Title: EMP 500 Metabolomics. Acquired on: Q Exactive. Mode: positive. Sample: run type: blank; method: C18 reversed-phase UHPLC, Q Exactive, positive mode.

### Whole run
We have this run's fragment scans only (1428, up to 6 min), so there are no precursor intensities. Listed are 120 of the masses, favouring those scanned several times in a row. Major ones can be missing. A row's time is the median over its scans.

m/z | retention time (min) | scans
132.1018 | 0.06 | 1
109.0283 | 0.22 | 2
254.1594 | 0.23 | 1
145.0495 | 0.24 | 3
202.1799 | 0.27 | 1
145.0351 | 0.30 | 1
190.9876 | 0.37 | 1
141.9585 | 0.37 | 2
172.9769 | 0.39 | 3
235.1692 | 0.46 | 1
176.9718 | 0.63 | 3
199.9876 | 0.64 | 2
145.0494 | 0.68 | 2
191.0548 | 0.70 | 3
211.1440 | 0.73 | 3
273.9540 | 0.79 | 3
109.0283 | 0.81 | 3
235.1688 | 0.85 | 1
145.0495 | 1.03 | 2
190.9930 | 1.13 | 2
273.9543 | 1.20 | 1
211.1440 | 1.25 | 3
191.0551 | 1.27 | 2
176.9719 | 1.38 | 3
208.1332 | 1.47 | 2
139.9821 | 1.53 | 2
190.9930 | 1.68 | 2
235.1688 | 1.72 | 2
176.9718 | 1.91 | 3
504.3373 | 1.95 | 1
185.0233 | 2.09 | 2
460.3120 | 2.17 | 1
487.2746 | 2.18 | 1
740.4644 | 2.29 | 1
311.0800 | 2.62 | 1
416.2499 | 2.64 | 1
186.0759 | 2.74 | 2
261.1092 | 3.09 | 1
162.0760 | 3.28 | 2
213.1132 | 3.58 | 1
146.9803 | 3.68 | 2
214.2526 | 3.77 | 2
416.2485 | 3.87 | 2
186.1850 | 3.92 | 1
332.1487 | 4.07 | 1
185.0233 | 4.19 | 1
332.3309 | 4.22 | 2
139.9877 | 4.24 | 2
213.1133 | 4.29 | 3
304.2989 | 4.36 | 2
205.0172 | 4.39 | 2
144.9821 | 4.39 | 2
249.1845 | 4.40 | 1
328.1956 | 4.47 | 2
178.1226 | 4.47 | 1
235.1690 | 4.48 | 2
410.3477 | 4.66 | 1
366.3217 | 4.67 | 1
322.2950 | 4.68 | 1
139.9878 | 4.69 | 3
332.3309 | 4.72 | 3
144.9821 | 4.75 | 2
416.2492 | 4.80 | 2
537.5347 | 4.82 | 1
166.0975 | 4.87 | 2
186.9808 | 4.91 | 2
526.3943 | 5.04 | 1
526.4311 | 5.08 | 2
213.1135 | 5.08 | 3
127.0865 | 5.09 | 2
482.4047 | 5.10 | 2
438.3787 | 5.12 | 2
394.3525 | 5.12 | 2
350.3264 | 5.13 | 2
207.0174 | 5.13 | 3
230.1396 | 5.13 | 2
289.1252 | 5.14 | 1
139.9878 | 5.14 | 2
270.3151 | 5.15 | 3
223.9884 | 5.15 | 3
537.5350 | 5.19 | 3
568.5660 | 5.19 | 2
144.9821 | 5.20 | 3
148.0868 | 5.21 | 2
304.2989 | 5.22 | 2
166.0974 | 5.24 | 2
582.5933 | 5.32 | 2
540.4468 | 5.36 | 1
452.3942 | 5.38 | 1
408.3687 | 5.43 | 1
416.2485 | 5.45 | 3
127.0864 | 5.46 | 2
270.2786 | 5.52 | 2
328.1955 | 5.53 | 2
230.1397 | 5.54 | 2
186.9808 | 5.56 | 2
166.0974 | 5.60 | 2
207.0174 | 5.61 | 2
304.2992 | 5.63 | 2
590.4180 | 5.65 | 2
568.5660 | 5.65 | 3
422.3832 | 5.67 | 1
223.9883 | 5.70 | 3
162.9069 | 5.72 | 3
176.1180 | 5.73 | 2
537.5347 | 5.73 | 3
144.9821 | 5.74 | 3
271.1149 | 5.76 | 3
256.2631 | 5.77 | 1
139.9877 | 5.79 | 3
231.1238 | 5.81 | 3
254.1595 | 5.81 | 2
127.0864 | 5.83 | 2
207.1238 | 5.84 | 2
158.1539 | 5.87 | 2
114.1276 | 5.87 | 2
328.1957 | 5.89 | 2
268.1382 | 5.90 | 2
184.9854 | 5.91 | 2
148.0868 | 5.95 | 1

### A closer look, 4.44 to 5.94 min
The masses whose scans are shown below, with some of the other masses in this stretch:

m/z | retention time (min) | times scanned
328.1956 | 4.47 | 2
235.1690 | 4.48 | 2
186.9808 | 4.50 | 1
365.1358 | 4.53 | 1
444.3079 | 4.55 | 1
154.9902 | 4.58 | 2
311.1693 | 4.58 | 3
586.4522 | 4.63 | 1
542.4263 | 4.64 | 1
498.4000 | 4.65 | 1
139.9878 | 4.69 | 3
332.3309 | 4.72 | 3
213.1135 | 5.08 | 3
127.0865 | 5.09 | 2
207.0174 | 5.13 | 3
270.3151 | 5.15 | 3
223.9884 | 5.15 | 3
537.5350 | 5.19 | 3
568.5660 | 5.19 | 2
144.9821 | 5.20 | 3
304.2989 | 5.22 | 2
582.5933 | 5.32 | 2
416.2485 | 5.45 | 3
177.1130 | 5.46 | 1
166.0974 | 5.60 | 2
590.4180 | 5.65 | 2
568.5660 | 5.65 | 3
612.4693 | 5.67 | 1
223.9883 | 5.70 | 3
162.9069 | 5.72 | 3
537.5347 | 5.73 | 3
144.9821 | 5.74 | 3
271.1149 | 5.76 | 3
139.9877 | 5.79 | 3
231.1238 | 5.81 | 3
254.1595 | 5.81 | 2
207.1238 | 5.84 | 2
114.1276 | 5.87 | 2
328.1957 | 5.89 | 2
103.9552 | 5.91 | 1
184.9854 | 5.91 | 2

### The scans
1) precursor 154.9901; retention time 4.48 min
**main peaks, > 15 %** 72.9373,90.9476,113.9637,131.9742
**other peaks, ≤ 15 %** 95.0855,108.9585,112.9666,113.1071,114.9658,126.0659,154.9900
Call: Likely inorganic or metal-containing ion.

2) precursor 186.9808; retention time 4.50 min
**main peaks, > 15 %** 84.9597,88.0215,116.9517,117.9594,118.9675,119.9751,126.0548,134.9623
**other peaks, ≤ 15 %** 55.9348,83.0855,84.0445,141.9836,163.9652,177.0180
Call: Likely inorganic or metal-containing ion.

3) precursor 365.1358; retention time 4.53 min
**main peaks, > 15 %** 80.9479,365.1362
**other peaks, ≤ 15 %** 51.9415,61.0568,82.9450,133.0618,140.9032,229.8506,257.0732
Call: Composition C20H22NaO5+; not identified further. Another ion of the same compound would help confirm this.

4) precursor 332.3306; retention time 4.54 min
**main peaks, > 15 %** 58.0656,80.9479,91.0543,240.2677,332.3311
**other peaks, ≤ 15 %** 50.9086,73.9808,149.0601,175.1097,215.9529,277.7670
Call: [M]+ of C23H42N; probably Benzyl-dimethyl-tetradecylammonium, CCCCCCCCCCCCCC[N+](C)(C)Cc1ccccc1 or a near isomer. Likely class: Benzene and substituted derivatives.
Peak formulas, by exact mass: 58.0656 C3H8N+; 91.0543 C7H7+; 240.2677 C16H34N+ loss of C7H8; 332.3311 C23H42N+ precursor

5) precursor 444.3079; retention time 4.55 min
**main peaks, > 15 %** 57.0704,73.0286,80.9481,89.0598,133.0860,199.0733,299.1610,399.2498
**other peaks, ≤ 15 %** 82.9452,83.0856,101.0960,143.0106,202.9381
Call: Precursor loses C2H7N to 399.2498. Fragments with one fitting formula: 101.0960 C6H13O+, 89.0598 C4H9O2+, 83.0856 C6H11+, 73.0286 C3H5O2+, 57.0704 C4H9+. Formula candidates: C20H47NO7P+ 0.08. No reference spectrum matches.

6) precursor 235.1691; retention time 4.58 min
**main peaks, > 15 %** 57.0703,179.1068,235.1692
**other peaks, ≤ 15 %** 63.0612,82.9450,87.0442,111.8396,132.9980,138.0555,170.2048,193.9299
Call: Tentatively 3,5-Ditert-butyl-4-hydroxybenzaldehyde, CC(C)(C)c1cc(C=O)cc(C(C)(C)C)c1O (C15H22O2, [M+H]+).
Possible structures for C15H22O2 [M+H]+ (probability): 3,5-Ditert-butyl-4-hydroxybenzaldehyde, CC(C)(C)c1cc(C=O)cc(C(C)(C)C)c1O: 0.53; 3,5-Di-tert-butylsalicylaldehyde, CC(C)(C)c1cc(C=O)c(O)c(C(C)(C)C)c1: 0.09; something else: 0.38
Peak formulas, by exact mass: 57.0703 C4H9+ loss of C11H14O2; 87.0442 C4H7O2+ loss of C11H16; 179.1068 C11H15O2+ loss of C4H8; 235.1692 C15H23O2+ precursor

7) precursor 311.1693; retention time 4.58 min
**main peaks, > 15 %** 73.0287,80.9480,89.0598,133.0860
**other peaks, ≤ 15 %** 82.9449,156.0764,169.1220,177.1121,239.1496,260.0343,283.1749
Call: [M+H]+ of C13H26O8, probably O=COCCOCCOCCOCCOCCOCCO. Likely class: Carboxylic acids and derivatives.
Possible structures for C13H26O8 [M+H]+ (probability): O=COCCOCCOCCOCCOCCOCCO: 0.71; O=C(O)CCOCCOCCOCCOCCOCCO: 0.03; something else: 0.26
Peak formulas, by exact mass: 73.0287 C3H5O2+; 89.0598 C4H9O2+ (*CCOCCO); 239.1496 C10H23O6+ loss of C3H4O2; 283.1749 C12H27O7+ loss of CO

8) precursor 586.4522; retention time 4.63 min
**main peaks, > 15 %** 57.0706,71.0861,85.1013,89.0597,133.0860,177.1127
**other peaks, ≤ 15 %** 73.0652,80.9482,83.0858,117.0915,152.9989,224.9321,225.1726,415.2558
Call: [M+NH4]+ of C29H60O10; a weak lead is CCCCCCCCCCCOCCOCCOCCOCCOCCOCCOCCOCCOCCO or something close to it. Likely class: Organooxygen compounds.
Peak formulas, by exact mass: 57.0706 C4H9+; 71.0861 C5H11+; 85.1013 C6H13+; 89.0597 C4H9O2+; 177.1127 C8H17O4+

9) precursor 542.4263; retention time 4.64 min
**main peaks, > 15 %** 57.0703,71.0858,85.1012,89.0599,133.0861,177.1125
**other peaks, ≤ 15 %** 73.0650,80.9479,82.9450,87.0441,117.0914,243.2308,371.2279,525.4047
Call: [M+NH4]+ of C27H56O9; a weak lead is CCCCCCCCCCCOCCOCCOCCOCCOCCOCCOCCOCCO or something close to it. Likely class: Organooxygen compounds.
Peak formulas, by exact mass: 57.0703 C4H9+; 71.0858 C5H11+; 85.1012 C6H13+; 89.0599 C4H9O2+; 177.1125 C8H17O4+; 371.2279 C16H35O9+ loss of C11H25N

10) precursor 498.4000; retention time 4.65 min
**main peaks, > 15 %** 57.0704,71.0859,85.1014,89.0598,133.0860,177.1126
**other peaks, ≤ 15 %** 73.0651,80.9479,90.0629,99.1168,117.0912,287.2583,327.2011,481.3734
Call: [M+NH4]+ of C25H52O8; a weak lead is CCCCCCCCCCCOCCOCCOCCOCCOCCOCCOCCO or something close to it. Likely class: Organooxygen compounds.
Peak formulas, by exact mass: 57.0704 C4H9+; 71.0859 C5H11+; 85.1014 C6H13+; 89.0598 C4H9O2+; 177.1126 C8H17O4+; 327.2011 C14H31O8+ loss of C11H25N; 481.3734 C25H53O8+ loss of NH3

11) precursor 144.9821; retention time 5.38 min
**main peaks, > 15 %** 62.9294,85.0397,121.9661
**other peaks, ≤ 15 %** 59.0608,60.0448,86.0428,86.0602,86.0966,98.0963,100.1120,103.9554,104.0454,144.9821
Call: Likely inorganic or metal-containing ion. This scan alone may not settle the call.

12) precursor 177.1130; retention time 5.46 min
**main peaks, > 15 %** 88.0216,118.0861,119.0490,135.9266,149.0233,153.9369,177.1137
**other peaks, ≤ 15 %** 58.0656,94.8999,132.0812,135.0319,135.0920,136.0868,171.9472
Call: Tentative composition C9H13N4+. This spectrum alone may not be enough to confirm it.

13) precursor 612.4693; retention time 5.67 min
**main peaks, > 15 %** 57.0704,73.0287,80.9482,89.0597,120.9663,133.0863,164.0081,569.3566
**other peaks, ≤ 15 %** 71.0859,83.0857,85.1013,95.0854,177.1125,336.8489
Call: Ion C31H66NO10+, likely [M+NH4]+ of C31H62O10; structure open. This scan alone may not settle the call.
Peak formulas, by exact mass: 57.0704 C4H9+; 71.0859 C5H11+; 73.0287 C3H5O2+; 83.0857 C6H11+; 85.1013 C6H13+; 89.0597 C4H9O2+; 95.0854 C7H11+; 177.1125 C8H17O4+

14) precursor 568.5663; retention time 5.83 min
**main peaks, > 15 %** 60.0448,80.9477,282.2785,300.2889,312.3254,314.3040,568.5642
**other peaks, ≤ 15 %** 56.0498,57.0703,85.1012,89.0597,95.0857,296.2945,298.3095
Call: Tentative composition C36H74NO3+.
Peak formulas, by exact mass: 56.0498 C3H6N+; 57.0703 C4H9+; 60.0448 C2H6NO+; 95.0857 C7H11+; 282.2785 C18H36NO+; 296.2945 C19H38NO+; 298.3095 C19H40NO+; 300.2889 C18H38NO2+; 312.3254 C20H42NO+; 314.3040 C19H40NO2+; 568.5642 C36H74NO3+ precursor

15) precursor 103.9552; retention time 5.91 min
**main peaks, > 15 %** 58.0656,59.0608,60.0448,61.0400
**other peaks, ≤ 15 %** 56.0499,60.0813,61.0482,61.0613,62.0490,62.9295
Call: Formula: undetermined. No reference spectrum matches.

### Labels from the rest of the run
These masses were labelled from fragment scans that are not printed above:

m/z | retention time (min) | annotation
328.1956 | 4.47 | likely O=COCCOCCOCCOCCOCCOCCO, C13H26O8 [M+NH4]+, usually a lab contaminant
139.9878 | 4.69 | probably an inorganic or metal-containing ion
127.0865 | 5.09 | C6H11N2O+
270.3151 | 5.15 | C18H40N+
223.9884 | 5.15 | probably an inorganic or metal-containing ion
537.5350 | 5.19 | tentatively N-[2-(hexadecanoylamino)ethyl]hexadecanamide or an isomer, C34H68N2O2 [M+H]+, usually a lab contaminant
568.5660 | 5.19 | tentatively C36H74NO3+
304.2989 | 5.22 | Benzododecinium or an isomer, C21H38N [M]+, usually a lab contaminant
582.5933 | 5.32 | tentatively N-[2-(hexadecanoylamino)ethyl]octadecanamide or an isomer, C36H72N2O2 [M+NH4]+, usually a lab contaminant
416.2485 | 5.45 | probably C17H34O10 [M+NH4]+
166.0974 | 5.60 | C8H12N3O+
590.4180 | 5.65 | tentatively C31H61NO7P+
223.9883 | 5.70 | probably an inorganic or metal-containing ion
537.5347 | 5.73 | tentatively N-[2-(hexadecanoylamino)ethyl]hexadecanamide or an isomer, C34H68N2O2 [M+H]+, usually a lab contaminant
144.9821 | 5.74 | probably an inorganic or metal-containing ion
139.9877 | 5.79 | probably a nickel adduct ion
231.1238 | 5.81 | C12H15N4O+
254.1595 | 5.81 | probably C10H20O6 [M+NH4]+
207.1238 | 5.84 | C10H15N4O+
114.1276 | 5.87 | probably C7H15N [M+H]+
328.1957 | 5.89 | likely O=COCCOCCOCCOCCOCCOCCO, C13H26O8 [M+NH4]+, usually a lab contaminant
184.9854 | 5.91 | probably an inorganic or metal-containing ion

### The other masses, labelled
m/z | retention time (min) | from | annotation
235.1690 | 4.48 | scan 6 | tentatively 3,5-Ditert-butyl-4-hydroxybenzaldehyde, C15H22O2 [M+H]+, usually a lab contaminant
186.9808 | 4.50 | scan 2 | probably an inorganic or metal-containing ion
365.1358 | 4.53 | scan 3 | probably C20H22NaO5+
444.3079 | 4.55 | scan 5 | no label
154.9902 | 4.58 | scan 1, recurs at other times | probably an inorganic or metal-containing ion (perhaps background, or a peak's tail)
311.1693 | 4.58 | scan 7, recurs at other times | likely O=COCCOCCOCCOCCOCCOCCO, C13H26O8 [M+H]+, usually a lab contaminant (perhaps background, or a peak's tail)
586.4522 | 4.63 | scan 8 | tentatively CCCCCCCCCCCOCCOCCOCCOCCOCCOCCOCCOCCOCCO or an isomer, C29H60O10 [M+NH4]+, usually a lab contaminant
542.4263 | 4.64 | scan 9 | tentatively CCCCCCCCCCCOCCOCCOCCOCCOCCOCCOCCOCCO or an isomer, C27H56O9 [M+NH4]+, usually a lab contaminant
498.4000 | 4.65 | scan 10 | tentatively CCCCCCCCCCCOCCOCCOCCOCCOCCOCCOCCO or an isomer, C25H52O8 [M+NH4]+, usually a lab contaminant
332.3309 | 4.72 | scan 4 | likely Benzyl-dimethyl-tetradecylammonium or an isomer, C23H42N [M]+, usually a lab contaminant
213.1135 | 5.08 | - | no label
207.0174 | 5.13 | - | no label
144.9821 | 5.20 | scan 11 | probably an inorganic or metal-containing ion
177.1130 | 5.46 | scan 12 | tentatively C9H13N4+
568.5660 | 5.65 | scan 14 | tentatively C36H74NO3+
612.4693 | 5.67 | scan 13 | probably C31H62O10 [M+NH4]+
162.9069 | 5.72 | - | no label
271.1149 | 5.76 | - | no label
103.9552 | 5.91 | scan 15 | no label